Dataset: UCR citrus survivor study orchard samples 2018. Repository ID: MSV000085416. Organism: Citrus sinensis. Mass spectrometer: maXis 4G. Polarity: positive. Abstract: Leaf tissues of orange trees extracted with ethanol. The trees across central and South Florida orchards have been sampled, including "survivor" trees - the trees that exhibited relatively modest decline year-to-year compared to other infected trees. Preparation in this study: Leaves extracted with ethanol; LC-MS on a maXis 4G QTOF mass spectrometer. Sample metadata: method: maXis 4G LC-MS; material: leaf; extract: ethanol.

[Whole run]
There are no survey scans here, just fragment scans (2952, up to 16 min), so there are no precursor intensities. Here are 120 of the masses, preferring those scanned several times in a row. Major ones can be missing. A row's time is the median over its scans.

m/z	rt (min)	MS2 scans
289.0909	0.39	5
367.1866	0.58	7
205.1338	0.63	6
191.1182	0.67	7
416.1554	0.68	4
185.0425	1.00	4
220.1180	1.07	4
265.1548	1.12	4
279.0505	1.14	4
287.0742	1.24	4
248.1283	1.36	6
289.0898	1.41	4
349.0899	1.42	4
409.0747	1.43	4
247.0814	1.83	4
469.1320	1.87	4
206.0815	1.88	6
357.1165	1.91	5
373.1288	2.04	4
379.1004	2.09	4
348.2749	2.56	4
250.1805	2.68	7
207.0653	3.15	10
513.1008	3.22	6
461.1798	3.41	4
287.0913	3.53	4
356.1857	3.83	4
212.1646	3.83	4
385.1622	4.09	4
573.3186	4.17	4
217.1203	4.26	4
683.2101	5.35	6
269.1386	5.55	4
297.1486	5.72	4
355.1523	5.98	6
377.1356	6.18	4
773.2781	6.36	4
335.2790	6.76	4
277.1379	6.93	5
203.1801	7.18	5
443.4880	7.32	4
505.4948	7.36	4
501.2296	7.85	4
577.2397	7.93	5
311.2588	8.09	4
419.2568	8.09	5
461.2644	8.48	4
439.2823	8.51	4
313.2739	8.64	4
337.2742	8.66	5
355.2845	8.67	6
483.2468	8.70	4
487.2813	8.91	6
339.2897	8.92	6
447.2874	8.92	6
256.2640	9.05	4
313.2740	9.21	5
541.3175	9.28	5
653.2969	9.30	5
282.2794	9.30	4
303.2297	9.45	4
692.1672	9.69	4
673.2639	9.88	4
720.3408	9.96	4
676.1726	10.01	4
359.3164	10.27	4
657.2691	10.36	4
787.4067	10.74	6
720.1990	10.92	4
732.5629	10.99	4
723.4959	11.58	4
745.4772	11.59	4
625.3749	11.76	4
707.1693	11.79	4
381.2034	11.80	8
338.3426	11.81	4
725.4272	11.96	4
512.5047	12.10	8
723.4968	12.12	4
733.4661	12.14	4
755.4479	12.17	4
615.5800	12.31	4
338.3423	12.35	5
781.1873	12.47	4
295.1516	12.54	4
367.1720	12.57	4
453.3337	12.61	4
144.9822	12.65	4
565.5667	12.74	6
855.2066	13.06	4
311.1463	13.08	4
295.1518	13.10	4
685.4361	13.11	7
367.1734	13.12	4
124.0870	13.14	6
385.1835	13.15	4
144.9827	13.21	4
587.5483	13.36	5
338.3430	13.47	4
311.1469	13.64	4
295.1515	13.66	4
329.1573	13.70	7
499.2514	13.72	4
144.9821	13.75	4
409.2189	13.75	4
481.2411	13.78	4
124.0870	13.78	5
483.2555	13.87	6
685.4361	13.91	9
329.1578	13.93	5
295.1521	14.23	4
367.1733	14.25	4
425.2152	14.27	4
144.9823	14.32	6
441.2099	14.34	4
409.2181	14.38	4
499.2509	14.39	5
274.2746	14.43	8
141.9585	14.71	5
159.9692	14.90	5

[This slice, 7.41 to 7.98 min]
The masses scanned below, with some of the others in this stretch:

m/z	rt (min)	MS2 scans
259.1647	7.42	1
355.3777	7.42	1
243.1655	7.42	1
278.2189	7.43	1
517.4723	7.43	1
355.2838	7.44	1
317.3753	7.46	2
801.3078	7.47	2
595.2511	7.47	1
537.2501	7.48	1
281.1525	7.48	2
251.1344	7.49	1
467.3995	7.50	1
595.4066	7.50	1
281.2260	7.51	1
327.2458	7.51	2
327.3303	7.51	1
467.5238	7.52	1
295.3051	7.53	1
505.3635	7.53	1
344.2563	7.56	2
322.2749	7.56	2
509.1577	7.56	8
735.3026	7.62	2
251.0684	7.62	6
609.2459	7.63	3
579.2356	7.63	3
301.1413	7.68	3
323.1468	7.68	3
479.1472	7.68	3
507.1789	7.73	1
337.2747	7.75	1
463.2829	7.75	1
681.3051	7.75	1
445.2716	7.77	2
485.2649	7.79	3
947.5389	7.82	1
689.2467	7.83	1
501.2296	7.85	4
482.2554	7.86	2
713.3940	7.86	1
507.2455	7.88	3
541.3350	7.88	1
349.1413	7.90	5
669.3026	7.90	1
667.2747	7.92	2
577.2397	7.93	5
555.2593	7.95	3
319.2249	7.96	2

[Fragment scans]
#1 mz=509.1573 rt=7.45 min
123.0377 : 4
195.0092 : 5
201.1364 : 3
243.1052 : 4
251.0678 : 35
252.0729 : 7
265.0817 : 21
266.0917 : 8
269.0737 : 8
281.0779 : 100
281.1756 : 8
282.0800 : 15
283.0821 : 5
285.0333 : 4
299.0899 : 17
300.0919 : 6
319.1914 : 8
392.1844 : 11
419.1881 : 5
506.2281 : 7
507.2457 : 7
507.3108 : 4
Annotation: Likely metal adduct ion.

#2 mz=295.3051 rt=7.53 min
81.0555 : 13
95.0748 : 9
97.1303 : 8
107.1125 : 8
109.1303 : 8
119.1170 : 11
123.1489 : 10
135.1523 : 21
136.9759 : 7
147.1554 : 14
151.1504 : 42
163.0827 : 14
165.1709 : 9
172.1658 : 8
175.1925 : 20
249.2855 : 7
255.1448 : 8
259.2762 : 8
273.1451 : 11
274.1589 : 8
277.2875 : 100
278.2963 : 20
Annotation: No annotation.

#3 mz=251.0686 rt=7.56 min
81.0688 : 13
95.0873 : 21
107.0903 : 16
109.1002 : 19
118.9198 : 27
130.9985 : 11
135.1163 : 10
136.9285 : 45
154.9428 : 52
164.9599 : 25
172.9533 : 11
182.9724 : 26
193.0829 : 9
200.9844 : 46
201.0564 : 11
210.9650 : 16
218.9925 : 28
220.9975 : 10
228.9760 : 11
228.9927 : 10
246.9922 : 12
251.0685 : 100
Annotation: No annotation.

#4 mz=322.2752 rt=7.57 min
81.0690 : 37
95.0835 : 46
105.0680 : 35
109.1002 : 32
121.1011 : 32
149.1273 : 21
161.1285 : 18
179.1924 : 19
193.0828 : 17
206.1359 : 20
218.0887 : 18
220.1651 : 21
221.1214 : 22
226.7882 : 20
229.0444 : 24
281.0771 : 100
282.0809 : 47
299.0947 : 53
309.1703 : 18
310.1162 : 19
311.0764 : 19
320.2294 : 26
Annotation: By mass alone: 121.1011 C9H13+.

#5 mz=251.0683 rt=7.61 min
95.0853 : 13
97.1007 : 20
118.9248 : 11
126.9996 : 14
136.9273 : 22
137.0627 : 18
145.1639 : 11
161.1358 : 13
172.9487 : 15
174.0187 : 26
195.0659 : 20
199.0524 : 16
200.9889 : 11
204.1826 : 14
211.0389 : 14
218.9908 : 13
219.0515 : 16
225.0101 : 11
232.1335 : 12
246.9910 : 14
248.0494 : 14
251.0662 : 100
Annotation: The ion is C14H12NaO3+. Another ion of the same compound would help confirm this. Some main peaks are unassigned, so the spectrum may be mixed.

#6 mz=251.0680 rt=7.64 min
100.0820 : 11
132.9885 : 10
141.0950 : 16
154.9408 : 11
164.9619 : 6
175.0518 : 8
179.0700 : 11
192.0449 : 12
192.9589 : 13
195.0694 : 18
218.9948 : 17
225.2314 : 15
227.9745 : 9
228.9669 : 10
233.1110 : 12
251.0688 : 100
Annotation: Best ion formula, uncertain: C14H12NaO3+. May be an in-source fragment.

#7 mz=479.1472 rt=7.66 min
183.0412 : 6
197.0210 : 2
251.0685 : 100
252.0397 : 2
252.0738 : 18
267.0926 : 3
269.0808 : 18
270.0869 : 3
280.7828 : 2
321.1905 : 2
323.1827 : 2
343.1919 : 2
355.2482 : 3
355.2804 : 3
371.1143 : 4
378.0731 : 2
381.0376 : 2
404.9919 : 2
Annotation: The ion is C28H24NaO6+.
Fragment ions:
- 269.0808: C16H13O4+
- 251.0685: C14H12NaO3+
- 183.0412: C10H8NaO2+

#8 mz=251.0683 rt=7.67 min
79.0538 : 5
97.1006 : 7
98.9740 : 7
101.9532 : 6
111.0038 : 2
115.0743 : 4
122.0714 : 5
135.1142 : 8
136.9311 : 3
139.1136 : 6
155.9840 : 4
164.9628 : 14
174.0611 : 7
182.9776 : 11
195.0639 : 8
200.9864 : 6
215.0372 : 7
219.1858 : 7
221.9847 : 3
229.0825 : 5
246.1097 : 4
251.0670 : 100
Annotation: By mass alone: 97.1006 C7H13+, 79.0538 C6H7+.

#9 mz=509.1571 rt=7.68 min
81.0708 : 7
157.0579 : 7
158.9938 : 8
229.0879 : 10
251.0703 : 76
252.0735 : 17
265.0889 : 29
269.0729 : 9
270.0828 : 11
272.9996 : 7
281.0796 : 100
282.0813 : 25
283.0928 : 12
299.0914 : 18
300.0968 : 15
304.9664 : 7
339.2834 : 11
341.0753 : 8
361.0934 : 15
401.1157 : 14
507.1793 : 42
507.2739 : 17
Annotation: Best ion formula, uncertain: C26H30KO8+.
Fragment ions:
- 401.1157: C23H22KO4+
- 299.0914: C17H15O5+
- 283.0928: C12H20KO5+
- 272.9996: C8H10KO8+
- 269.0729: C18H14K+
- 251.0703: C16H11O3+

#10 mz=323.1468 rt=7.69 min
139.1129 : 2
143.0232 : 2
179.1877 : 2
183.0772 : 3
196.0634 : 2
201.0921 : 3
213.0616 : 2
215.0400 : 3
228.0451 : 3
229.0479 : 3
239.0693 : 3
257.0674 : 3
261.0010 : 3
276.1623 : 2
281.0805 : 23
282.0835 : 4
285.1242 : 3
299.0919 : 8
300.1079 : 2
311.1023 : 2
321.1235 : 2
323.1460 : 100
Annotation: Best ion formula, uncertain: C15H24NaO6+. This spectrum alone may not be enough to confirm it.

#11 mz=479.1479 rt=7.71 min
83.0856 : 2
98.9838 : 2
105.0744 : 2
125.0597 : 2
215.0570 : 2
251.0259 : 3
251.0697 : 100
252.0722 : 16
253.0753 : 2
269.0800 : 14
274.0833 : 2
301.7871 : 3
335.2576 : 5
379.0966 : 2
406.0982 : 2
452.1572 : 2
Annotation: The ion is C28H24NaO6+. Class: Coumarins and derivatives.
Fragment ions:
- 269.0800: C16H13O4+
- 251.0697: C16H11O3+

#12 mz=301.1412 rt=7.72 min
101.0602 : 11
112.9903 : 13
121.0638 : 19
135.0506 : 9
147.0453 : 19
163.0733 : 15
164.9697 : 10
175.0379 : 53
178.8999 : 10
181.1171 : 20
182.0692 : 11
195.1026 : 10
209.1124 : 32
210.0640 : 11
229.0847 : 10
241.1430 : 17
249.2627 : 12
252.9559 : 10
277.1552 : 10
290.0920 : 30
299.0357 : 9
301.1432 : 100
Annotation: By mass alone: 101.0602 C5H9O2+.

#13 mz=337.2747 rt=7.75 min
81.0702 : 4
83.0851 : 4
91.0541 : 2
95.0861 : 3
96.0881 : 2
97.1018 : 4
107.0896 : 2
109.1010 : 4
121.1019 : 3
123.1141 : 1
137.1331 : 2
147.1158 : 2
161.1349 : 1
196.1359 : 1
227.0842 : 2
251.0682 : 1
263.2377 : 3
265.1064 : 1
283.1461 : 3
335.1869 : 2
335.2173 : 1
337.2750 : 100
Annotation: The ion is C21H37O3+.
Fragment ions:
- 337.2750: precursor
- 263.2377: C18H31O+ (C3H6O2 lost)
- 147.1158: C11H15+
- 137.1331: C10H17+
- 121.1019: C9H13+
- 109.1010: C8H13+
- 97.1018: C7H13+
- 95.0861: C7H11+
- 91.0541: C7H7+
- 83.0851: C6H11+
- 81.0702: C6H9+

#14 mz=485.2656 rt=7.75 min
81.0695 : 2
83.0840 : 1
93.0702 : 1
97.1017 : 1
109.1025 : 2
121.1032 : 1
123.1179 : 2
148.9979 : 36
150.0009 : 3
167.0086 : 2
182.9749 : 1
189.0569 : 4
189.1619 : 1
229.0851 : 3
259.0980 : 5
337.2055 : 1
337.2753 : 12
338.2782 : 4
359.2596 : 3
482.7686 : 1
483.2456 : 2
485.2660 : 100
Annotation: Tentatively CCCCCC=CCC=CCCCCCCCC(=O)OCC(O)COP(=O)(O)OCC or a related isomer (C23H43O7P, [M+Na]+). Class: Glycerophospholipids.
Fragment ions:
- 485.2660: precursor
- 229.0851: C14H13O3+
- 167.0086: C2H9NaO5P+
- 148.9979: C2H7NaO4P+
- 81.0695: C6H9+
Candidates for C23H43O7P [M+Na]+, with the chance of each:
- CCCCCC=CCC=CCCCCCCCC(=O)OCC(O)COP(=O)(O)OCC: 35%
- CCCCCC=CCC=CCCCCCCCC(=O)OCC(O)COP(=O)(OC)OC (in silico): 7%
- other: 58%

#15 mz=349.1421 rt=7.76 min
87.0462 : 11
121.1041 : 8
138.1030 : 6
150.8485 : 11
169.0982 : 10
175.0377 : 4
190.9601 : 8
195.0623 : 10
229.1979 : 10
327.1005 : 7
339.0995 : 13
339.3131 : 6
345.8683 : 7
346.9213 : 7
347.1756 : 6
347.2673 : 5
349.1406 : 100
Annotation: Best ion formula, uncertain: C20H22NaO4+. This scan alone may not settle the call.

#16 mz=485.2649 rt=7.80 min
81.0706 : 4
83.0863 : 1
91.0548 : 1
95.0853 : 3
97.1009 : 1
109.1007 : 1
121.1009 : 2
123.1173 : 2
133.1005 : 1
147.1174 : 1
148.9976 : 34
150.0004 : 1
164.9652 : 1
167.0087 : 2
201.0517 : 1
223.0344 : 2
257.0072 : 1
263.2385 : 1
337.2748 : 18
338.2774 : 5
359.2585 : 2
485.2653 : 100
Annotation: Tentatively CCCCCC=CCC=CCCCCCCCC(=O)OCC(O)COP(=O)(O)OCC or a related isomer (C23H43O7P, [M+Na]+). Class: Glycerophospholipids.
Fragment ions:
- 485.2653: precursor
- 337.2748: C21H37O3+
- 223.0344: C5H13NaO6P+
- 167.0087: C2H9NaO5P+
- 148.9976: C2H7NaO4P+
- 123.1173: C9H15+
- 121.1009: C9H13+
- 109.1007: C8H13+
- 95.0853: C7H11+
- 81.0706: C6H9+
Candidates for C23H43O7P [M+Na]+, with the chance of each:
- CCCCCC=CCC=CCCCCCCCC(=O)OCC(O)COP(=O)(O)OCC: 35%
- CCCCCC=CCC=CCCCCCCCC(=O)OCC(O)COP(=O)(OC)OC (in silico): 7%
- other: 58%

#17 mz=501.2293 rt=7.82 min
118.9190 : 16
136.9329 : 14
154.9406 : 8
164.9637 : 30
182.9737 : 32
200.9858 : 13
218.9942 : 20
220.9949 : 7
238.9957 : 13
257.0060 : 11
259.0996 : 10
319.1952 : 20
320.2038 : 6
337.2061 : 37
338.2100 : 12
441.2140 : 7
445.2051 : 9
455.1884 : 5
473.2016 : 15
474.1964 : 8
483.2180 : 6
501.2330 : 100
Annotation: Neutral losses: H2O to 483.2180, C2H6O to 455.1884.

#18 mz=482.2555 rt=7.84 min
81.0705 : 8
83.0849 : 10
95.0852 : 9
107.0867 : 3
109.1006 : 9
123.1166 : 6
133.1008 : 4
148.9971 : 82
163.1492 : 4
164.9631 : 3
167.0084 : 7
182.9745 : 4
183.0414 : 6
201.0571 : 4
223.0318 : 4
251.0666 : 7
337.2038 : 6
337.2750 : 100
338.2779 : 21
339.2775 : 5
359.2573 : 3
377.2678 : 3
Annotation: By mass alone: 123.1166 C9H15+, 109.1006 C8H13+, 95.0852 C7H11+, 83.0849 C6H11+, 81.0705 C6H9+.

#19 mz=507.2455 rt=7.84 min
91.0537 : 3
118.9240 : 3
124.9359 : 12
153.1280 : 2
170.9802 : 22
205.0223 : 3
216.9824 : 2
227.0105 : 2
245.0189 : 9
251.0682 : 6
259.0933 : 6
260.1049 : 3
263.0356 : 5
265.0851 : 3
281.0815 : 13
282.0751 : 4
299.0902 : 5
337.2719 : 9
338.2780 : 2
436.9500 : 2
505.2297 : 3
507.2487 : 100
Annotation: By mass alone: 153.1280 C10H17O+, 91.0537 C7H7+.

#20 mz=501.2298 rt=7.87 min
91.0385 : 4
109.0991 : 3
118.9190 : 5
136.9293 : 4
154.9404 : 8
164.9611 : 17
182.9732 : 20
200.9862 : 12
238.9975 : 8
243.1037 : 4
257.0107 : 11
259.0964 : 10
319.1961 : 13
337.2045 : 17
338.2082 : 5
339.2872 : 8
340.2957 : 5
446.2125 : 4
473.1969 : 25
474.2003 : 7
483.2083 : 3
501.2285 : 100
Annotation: Neutral losses: C2H4 to 473.1969. By mass alone: 91.0385 C3H7O3+.

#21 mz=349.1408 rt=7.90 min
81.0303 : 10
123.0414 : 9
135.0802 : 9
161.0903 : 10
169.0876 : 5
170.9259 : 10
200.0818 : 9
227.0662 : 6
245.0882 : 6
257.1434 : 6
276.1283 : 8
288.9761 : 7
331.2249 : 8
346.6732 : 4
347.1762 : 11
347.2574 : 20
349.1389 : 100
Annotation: Best ion formula, uncertain: C18H17N6O2+. May be an in-source fragment.

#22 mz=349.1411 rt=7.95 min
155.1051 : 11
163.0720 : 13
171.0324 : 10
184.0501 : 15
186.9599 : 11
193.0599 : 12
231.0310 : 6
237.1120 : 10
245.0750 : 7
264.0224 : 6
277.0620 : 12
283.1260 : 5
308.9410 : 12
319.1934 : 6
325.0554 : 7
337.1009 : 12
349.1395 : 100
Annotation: The ion is C20H22NaO4+. Another ion of the same compound would help confirm this.

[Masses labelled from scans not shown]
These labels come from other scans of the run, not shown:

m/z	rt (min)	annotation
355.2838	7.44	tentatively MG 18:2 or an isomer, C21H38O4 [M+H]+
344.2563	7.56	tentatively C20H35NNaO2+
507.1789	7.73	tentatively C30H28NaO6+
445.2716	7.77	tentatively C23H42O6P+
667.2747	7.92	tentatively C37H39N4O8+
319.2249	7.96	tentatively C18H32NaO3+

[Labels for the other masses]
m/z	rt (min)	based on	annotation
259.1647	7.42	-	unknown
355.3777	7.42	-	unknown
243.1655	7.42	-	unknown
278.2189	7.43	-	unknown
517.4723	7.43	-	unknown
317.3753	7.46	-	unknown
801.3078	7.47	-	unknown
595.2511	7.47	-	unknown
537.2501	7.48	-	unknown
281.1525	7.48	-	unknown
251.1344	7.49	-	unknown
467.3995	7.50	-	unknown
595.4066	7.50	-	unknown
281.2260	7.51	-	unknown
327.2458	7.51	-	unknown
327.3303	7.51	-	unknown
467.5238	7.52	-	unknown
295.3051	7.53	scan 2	unknown
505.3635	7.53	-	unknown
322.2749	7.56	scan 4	unknown
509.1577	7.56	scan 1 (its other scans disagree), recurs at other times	probably a metal adduct ion (perhaps background, or a peak's tail)
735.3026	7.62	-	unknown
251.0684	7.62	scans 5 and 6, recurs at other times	probably C14H12NaO3+ (the spectrum may be mixed) (perhaps background, or a peak's tail)
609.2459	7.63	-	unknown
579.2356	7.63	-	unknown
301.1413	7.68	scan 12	unknown
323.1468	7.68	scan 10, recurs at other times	tentatively C15H24NaO6+ (perhaps background, or a peak's tail)
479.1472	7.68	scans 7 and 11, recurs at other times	C28H24NaO6+ (perhaps background, or a peak's tail)
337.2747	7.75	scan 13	C21H37O3+
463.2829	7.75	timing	probably [M+H]+ of the molecule that gives 485.2649 (tentatively CCCCCC=CCC=CCCCCCCCC(=O)OCC(O)COP(=O)(O)OCC or an isomer)
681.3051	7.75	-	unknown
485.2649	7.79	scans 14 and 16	tentatively CCCCCC=CCC=CCCCCCCCC(=O)OCC(O)COP(=O)(O)OCC or an isomer, C23H43O7P [M+Na]+
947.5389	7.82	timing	probably [2M+Na]+ of the molecule that gives 485.2649 (tentatively CCCCCC=CCC=CCCCCCCCC(=O)OCC(O)COP(=O)(O)OCC or an isomer)
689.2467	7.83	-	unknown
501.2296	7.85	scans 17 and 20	unknown
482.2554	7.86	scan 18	unknown
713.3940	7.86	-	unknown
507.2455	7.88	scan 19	unknown
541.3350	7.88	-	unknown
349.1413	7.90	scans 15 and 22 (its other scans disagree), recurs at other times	tentatively C20H22NaO4+ (perhaps background, or a peak's tail)
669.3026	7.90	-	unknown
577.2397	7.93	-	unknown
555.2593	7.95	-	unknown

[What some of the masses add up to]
- At 7.79 min, 3 masses probably come from one molecule, tentatively CCCCCC=CCC=CCCCCCCCC(=O)OCC(O)COP(=O)(O)OCC or an isomer (C23H43O7P): 485.2649 [M+Na]+, 463.2829 [M+H]+ and 947.5389 [2M+Na]+.